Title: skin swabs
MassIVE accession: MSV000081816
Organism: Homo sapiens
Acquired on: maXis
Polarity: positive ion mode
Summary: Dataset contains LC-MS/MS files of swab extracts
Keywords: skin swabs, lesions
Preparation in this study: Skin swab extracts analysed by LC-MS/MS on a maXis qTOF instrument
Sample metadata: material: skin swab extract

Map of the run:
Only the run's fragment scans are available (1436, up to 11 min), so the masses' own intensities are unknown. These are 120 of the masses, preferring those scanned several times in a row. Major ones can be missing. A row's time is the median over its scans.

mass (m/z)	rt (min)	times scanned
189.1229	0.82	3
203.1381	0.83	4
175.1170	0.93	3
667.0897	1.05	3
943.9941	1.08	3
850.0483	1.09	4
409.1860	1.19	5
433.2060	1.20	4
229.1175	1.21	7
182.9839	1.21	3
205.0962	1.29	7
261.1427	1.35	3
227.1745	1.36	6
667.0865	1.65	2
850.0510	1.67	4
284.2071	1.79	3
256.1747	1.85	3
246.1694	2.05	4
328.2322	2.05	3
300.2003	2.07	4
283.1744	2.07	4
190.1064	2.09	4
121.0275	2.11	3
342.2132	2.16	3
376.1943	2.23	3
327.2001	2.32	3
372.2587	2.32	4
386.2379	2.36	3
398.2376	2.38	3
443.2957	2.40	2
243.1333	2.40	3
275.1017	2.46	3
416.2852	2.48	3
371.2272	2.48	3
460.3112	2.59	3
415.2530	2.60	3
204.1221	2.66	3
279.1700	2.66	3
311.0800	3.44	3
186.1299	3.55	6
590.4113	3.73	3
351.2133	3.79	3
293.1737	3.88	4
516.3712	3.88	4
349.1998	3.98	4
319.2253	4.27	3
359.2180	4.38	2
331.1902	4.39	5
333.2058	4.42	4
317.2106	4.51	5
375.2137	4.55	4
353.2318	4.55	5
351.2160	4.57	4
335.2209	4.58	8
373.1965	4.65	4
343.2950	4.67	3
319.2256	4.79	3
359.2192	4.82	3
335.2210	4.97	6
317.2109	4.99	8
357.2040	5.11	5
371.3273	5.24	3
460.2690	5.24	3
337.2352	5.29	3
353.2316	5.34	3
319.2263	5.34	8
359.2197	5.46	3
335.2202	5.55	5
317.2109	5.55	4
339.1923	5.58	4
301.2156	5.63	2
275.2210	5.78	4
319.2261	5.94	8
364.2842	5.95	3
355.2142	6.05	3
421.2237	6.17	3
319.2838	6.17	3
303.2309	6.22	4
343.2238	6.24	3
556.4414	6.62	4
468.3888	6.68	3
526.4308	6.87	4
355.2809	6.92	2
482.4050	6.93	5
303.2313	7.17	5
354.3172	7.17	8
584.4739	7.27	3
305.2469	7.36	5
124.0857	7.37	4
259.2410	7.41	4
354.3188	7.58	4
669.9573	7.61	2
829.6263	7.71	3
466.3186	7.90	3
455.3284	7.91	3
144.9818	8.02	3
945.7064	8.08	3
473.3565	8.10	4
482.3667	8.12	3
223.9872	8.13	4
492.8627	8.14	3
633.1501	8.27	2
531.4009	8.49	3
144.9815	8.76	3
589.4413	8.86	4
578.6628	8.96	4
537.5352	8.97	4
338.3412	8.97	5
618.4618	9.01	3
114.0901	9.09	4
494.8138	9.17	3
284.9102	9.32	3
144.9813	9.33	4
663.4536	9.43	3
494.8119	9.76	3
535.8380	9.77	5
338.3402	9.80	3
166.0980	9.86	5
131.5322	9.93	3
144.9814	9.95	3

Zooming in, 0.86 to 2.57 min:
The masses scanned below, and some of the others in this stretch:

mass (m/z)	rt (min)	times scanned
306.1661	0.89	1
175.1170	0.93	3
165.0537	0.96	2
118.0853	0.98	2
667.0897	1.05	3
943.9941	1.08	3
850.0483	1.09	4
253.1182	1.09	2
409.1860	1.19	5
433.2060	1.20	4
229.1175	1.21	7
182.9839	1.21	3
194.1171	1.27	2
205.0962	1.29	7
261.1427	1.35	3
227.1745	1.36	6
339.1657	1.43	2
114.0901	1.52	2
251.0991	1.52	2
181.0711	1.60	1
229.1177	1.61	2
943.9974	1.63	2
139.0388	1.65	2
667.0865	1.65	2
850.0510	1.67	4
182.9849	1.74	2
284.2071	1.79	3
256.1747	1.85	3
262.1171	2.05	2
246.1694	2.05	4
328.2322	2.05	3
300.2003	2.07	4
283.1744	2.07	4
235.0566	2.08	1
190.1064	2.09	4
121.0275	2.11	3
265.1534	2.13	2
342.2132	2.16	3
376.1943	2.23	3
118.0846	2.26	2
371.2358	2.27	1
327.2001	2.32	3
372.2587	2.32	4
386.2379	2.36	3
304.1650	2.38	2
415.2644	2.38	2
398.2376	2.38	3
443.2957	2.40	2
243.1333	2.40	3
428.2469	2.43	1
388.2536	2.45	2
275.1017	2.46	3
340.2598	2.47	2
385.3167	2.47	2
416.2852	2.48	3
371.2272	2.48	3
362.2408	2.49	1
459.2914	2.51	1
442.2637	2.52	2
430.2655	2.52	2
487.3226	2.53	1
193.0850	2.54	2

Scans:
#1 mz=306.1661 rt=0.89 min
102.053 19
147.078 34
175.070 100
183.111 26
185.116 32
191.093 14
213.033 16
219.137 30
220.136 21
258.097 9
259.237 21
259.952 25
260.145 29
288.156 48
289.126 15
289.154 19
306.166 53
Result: Precursor loses H2O to 288.156. Tentative formulas, best first: C12H24N3O6+, score 0.33.

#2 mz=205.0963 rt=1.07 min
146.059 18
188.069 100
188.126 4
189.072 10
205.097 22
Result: Level 2: Tryptophan | C11H12N2O2 | [M+H]+ | NC(Cc1c[nH]c2ccccc12)C(=O)O Could also be O=C(O)CNCc1c[nH]c2ccccc12. (Organoheterocyclic compounds / Indoles and derivatives).
Peak assignments: m/z 146.059 C9H8NO+ (C2H5NO lost); m/z 188.069 C11H10NO2+ (NH3 lost); m/z 205.097 C11H13N2O2+ (precursor)

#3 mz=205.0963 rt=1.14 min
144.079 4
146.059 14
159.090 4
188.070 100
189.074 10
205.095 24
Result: Putatively Tryptophan (C11H12N2O2, [M+H]+): NC(Cc1c[nH]c2ccccc12)C(=O)O Alternative with the same formula: O=C(O)CNCc1c[nH]c2ccccc12. Compound class: Organoheterocyclic compounds / Indoles and derivatives.
Peak assignments: m/z 144.079 C10H10N+ (CH3NO2 lost); m/z 146.059 C9H8NO+ (C2H5NO lost); m/z 159.090 C10H11N2+ (CH2O2 lost); m/z 188.070 C11H10NO2+ (NH3 lost); m/z 205.095 C11H13N2O2+ (precursor)

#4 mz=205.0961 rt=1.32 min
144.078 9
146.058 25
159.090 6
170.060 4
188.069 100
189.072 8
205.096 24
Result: [M+H]+ of Tryptophan (C11H12N2O2); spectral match. NC(Cc1c[nH]c2ccccc12)C(=O)O Could also be O=C(O)CNCc1c[nH]c2ccccc12. Compound class: Indoles and derivatives.
Peak assignments: m/z 146.058 C9H8NO+ (C2H5NO lost); m/z 159.090 C10H11N2+ (CH2O2 lost); m/z 170.060 C11H8NO+ (H2O + NH3 lost); m/z 188.069 C11H10NO2+ (NH3 lost); m/z 205.096 C11H13N2O2+ (precursor)

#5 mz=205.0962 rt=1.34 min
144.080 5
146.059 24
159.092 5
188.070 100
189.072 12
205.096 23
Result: Composition C11H13N2O2+; not identified further.
Peak assignments: m/z 144.080 C10H10N+ (CH3NO2 lost); m/z 146.059 C9H8NO+ (C2H5NO lost); m/z 159.092 C10H11N2+ (CH2O2 lost); m/z 188.070 C11H10NO2+ (NH3 lost); m/z 205.096 C11H13N2O2+ (precursor)

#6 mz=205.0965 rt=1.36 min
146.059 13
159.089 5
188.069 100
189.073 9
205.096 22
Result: [M+H]+, C11H12N2O2, NC(Cc1c[nH]c2ccccc12)C(=O)O, Tryptophan [level 2] The spectrum does not separate it from O=C(O)CNCc1c[nH]c2ccccc12. (Indoles and derivatives).
Peak assignments: m/z 146.059 C9H8NO+ (C2H5NO lost); m/z 188.069 C11H10NO2+ (NH3 lost); m/z 205.096 C11H13N2O2+ (precursor)

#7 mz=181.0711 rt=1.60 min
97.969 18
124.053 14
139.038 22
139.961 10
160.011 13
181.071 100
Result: Tentatively Theophylline, Cn1c(=O)c2[nH]cnc2n(C)c1=O (C7H8N4O2, [M+H]+).

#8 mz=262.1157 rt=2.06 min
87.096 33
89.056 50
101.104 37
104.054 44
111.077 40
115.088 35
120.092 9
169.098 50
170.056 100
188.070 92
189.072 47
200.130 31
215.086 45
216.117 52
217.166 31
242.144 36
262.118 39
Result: Best ion formula, uncertain: C13H16N3O3+. A better scan would help confirm this.

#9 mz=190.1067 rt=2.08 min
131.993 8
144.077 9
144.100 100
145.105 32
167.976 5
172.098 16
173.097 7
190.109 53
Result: Composition C8H16NO4+; not identified further. Class: Carboxylic acids and derivatives.
Peak assignments: m/z 144.100 C7H14NO2+ (CH2O2 lost); m/z 172.098 C8H14NO3+ (H2O lost); m/z 190.109 C8H16NO4+ (precursor)

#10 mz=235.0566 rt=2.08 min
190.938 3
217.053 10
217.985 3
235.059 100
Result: Best ion formula, uncertain: C10H12NaO5+. This ion alone may not settle the call.

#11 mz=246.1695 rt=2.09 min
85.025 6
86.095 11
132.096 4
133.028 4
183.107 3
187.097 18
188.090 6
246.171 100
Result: Composition C12H24NO4+; not identified further. A better scan would help confirm this.
Peak assignments: m/z 86.095 C5H12N+ (C7H12O4 lost); m/z 187.097 C9H15O4+ (C3H9N lost); m/z 188.090 C8H14NO4+ (C4H10 lost); m/z 246.171 C12H24NO4+ (precursor)

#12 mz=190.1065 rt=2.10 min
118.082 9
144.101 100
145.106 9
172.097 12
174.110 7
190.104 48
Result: Composition C8H16NO4+; not identified further. Class: Carboxylic acids and derivatives.
Peak assignments: m/z 144.101 C7H14NO2+ (CH2O2 lost); m/z 172.097 C8H14NO3+ (H2O lost)

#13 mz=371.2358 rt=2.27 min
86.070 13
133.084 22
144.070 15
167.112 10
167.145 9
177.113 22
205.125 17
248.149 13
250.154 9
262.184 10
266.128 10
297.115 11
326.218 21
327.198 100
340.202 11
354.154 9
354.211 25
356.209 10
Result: Precursor loses NH3 to 354.211. Fragments with one fitting formula: 167.145 C11H19O+.

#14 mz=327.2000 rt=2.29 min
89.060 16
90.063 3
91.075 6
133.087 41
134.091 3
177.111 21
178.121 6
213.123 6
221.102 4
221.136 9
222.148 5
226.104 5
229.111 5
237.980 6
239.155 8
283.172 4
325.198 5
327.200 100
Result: Best structure, with high confidence: heptaethylene glycol, OCCOCCOCCOCCOCCOCCOCCO (C14H30O8, [M+H]+).
Peak assignments: m/z 89.060 C4H9O2+ from *CCOCCO; m/z 91.075 C4H11O2+ from *CCOCCO; m/z 133.087 C6H13O3+ from *CCOCCOCCO; m/z 177.111 C8H17O4+ from *CCOCCOCCOCCO; m/z 221.136 C10H21O5+ from *CCOCCOCCOCCOCCO; m/z 283.172 C12H27O7+ (C2H4O lost)
Chance of each structure for C14H30O8 [M+H]+: heptaethylene glycol, OCCOCCOCCOCCOCCOCCOCCO, p=0.91; not listed, p=0.09

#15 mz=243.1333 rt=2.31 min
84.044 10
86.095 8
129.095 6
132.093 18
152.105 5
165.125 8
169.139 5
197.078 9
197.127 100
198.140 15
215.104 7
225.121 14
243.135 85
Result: Ion C11H19N2O4+, likely [M+H]+ of C11H18N2O4; structure open. Class: Carboxylic acids and derivatives.
Peak assignments: m/z 84.044 C4H6NO+ (C7H13NO3 lost); m/z 86.095 C5H12N+ (C6H7NO4 lost); m/z 152.105 C9H14NO+ (C2H5NO3 lost); m/z 197.127 C10H17N2O2+ (CH2O2 lost); m/z 215.104 C9H15N2O4+ (C2H4 lost); m/z 225.121 C11H17N2O3+ (H2O lost); m/z 243.135 C11H19N2O4+ (precursor)
Chance of each structure for C11H18N2O4 [M+H]+: Pyroglutamylleucine, CC(C)CC(NC(=O)C1CCC(=O)N1)C(=O)O, p=0.36; PyroglutamylIsoleucine, CCC(C)C(NC(=O)C1CCC(=O)N1)C(=O)O, p=0.12; not listed, p=0.52

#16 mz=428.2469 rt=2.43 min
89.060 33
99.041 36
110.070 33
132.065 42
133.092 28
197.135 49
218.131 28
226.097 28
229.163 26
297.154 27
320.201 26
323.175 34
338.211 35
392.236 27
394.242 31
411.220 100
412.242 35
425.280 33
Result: Precursor loses NH3 to 411.220. Fragments with one fitting formula: 89.060 C4H9O2+.

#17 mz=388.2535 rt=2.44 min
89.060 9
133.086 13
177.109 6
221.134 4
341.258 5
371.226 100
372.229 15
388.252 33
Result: [M+NH4]+ of C16H34O9, probably Octaethylene glycol, OCCOCCOCCOCCOCCOCCOCCOCCO. Class: Organooxygen compounds.
Peak assignments: m/z 89.060 C4H9O2+ from *CCOCCO; m/z 133.086 C6H13O3+ from *CCOCCOCCO; m/z 371.226 C16H35O9+ (NH3 lost); m/z 388.252 C16H38NO9+ (precursor)
Chance of each structure for C16H34O9 [M+NH4]+: Octaethylene glycol, OCCOCCOCCOCCOCCOCCOCCOCCO, p=0.88; not listed, p=0.12

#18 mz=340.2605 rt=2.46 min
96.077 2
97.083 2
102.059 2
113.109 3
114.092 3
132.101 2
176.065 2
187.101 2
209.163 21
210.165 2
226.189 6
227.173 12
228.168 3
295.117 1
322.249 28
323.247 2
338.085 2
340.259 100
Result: [M+H]+ of C18H33N3O3, probably O=C1CCCCCNC(=O)CCCCCNC(=O)CCCCCN1.
Peak assignments: m/z 114.092 C6H12NO+; m/z 132.101 C6H14NO2+; m/z 209.163 C12H21N2O+ (C6H13NO2 lost); m/z 226.189 C12H24N3O+ (C6H10O2 lost); m/z 227.173 C12H23N2O2+ (C6H11NO lost); m/z 228.168 C11H22N3O2+ (C7H12O lost); m/z 322.249 C18H32N3O2+ (H2O lost); m/z 340.259 C18H34N3O3+ (precursor)
Chance of each structure for C18H33N3O3 [M+H]+: O=C1CCCCCNC(=O)CCCCCNC(=O)CCCCCN1, p=0.72; not listed, p=0.28

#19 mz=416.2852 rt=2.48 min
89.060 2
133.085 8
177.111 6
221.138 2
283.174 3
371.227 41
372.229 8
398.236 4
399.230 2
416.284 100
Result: Precursor loses C2H7N to 371.227. Fragments with one fitting formula: 89.060 C4H9O2+.

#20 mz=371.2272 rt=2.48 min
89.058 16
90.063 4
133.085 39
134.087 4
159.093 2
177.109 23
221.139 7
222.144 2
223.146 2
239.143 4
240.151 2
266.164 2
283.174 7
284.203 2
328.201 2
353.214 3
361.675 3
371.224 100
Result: Appears at about the same time as scan 17, and together they fit one molecule, C16H34O9, as [M+NH4]+ there and [M+H]+ here. So this ion is probably C16H35O9+.
Peak assignments: m/z 89.058 C4H9O2+; m/z 133.085 C6H13O3+; m/z 221.139 C10H21O5+ (C6H14O4 lost); m/z 283.174 C12H27O7+ (C4H8O2 lost); m/z 353.214 C16H33O8+ (H2O lost); m/z 371.224 C16H35O9+ (precursor)

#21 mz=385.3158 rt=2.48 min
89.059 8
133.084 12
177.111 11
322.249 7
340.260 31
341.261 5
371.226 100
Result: Precursor loses C2H7N to 340.260. Fragments with one fitting formula: 89.059 C4H9O2+.

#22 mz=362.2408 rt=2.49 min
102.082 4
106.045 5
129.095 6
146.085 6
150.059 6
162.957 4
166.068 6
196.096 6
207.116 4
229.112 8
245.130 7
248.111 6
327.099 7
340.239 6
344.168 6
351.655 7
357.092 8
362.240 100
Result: Appears at about the same time as scan 18, and together they fit one molecule, C18H33N3O3, as [M+H]+ there and [M+Na]+ here. That would make the ion C18H33N3NaO3+.

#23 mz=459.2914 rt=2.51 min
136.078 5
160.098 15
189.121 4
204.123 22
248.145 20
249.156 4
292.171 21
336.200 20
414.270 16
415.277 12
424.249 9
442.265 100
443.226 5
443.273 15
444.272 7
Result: Best ion formula, uncertain: C19H43N2O10+. This ion alone may not settle the call.
Peak assignments: m/z 160.098 C7H14NO3+; m/z 204.123 C9H18NO4+; m/z 248.145 C18H18N+; m/z 414.270 C18H40NO9+ (CH3NO lost); m/z 424.249 C19H38NO9+ (H2O + NH3 lost); m/z 442.265 C19H40NO10+ (NH3 lost)

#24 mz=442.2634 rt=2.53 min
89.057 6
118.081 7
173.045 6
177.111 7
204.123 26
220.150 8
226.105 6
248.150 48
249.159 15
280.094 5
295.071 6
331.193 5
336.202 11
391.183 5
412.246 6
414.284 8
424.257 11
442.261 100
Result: Ion C19H40NO10+, likely [M+H]+ of C19H39NO10; structure open. A better scan would help confirm this.
Peak assignments: m/z 173.045 C7H9O5+; m/z 177.111 C8H17O4+; m/z 204.123 C9H18NO4+; m/z 226.105 C11H16NO4+; m/z 248.150 C11H22NO5+ (C8H18O5 lost); m/z 336.202 C15H30NO7+ (C4H10O3 lost); m/z 424.257 C19H38NO9+ (H2O lost); m/z 442.261 C19H40NO10+ (precursor)
Chance of each structure for C19H39NO10 [M+H]+: O=CN(CCOCCOCCOCCO)CCOCCOCCOCCOCCO (in silico), p=0.13; not listed, p=0.87

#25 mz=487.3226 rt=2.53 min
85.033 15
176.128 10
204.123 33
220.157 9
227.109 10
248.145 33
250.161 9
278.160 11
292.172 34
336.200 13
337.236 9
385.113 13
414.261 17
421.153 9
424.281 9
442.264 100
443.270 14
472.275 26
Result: Precursor loses C2H7N to 442.264.

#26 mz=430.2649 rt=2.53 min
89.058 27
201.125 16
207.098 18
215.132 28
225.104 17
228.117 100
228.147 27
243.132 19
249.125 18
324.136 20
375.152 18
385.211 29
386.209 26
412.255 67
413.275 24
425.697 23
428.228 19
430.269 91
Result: Precursor loses H2O to 412.255. Fragments with one fitting formula: 89.058 C4H9O2+.

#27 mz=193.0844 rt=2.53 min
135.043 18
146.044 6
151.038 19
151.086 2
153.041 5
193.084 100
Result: Best ion formula, uncertain: C11H13O3+.
Peak assignments: m/z 135.043 C8H7O2+ (C3H6O lost); m/z 151.038 C8H7O3+ (C3H6 lost); m/z 193.084 C11H13O3+ (precursor)

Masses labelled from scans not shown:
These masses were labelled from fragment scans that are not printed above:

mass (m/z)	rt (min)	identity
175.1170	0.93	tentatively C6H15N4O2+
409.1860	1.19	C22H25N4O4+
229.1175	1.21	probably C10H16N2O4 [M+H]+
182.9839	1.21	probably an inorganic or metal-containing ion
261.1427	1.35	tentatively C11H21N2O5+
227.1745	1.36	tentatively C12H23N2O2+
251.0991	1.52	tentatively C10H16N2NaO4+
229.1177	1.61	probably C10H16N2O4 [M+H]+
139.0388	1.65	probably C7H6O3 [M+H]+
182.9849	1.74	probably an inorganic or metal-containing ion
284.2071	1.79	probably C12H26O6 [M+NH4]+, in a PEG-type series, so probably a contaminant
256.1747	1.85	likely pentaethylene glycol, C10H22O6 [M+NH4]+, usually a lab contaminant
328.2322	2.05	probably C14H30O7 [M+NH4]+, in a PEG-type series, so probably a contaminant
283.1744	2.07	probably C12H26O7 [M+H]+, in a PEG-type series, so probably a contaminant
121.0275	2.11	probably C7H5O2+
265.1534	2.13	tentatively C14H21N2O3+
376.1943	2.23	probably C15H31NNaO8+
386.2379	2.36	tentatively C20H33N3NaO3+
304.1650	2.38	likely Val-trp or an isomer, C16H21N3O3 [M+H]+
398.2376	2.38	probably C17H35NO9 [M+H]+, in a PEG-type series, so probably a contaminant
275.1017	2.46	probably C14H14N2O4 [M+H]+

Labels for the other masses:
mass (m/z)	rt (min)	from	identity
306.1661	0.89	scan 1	unlabelled
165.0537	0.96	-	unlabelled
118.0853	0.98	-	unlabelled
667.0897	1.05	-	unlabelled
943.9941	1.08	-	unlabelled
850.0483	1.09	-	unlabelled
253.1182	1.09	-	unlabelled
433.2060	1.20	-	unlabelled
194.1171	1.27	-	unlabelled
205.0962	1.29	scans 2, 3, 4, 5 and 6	putatively Tryptophan or an isomer, C11H12N2O2 [M+H]+
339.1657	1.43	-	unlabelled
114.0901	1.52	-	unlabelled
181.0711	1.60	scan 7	tentatively Theophylline, C7H8N4O2 [M+H]+
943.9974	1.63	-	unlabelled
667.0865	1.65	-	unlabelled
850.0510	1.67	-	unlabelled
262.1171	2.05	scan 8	tentatively C13H16N3O3+
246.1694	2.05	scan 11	probably C12H24NO4+
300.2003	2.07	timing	probably [M+NH4]+ of the molecule that gives 283.1744 (C12H26O7), in a PEG-type series, so probably a contaminant
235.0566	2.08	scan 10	tentatively C10H12NaO5+
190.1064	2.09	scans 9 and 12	C8H16NO4+
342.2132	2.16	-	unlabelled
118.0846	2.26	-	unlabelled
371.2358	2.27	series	likely a PEG-type polymer or detergent, in a series 44.026 Da apart in neutral mass
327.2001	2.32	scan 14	heptaethylene glycol, C14H30O8 [M+H]+, usually a lab contaminant
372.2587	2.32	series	likely a PEG-type polymer or detergent, in a series 44.026 Da apart in neutral mass
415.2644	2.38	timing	probably [M+NH4]+ of the molecule that gives 398.2376 (C17H35NO9), in a PEG-type series, so probably a contaminant
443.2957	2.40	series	likely a PEG-type polymer or detergent, in a series 44.026 Da apart in neutral mass
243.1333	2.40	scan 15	probably C11H18N2O4 [M+H]+
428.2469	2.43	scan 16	unlabelled
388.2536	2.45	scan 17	likely Octaethylene glycol, C16H34O9 [M+NH4]+, usually a lab contaminant
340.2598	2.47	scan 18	likely O=C1CCCCCNC(=O)CCCCCNC(=O)CCCCCN1, C18H33N3O3 [M+H]+, usually a lab contaminant
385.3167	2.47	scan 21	unlabelled
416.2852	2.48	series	likely a PEG-type polymer or detergent, in a series 44.026 Da apart in neutral mass
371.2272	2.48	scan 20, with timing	probably [M+H]+ of the molecule that gives 388.2536 (likely Octaethylene glycol), usually a lab contaminant
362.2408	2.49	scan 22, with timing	probably [M+Na]+ of the molecule that gives 340.2598 (likely O=C1CCCCCNC(=O)CCCCCNC(=O)CCCCCN1), usually a lab contaminant
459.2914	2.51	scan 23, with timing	probably [M+NH4]+ of the molecule that gives 442.2637 (C19H39NO10), in a PEG-type series, so probably a contaminant
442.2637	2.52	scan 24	probably C19H39NO10 [M+H]+, in a PEG-type series, so probably a contaminant
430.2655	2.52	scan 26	unlabelled
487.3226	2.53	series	likely a PEG-type polymer or detergent, in a series 44.026 Da apart in neutral mass
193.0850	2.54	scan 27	tentatively C11H13O3+

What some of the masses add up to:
- At 2.07 min, 2 masses probably come from one molecule, C12H26O7, in a PEG-type series, so probably a contaminant: 283.1744 [M+H]+ and 300.2003 [M+NH4]+.
- At 2.38 min, 2 masses probably come from one molecule, C17H35NO9, in a PEG-type series, so probably a contaminant: 398.2376 [M+H]+ and 415.2644 [M+NH4]+.
- At 2.45 min, 2 masses probably come from one molecule, likely Octaethylene glycol (C16H34O9), usually a lab contaminant: 388.2536 [M+NH4]+ and 371.2272 [M+H]+.
- At 2.47 min, 2 masses probably come from one molecule, likely O=C1CCCCCNC(=O)CCCCCNC(=O)CCCCCN1 (C18H33N3O3), usually a lab contaminant: 340.2598 [M+H]+ and 362.2408 [M+Na]+.
- At 2.52 min, 2 masses probably come from one molecule, C19H39NO10, in a PEG-type series, so probably a contaminant: 442.2637 [M+H]+ and 459.2914 [M+NH4]+.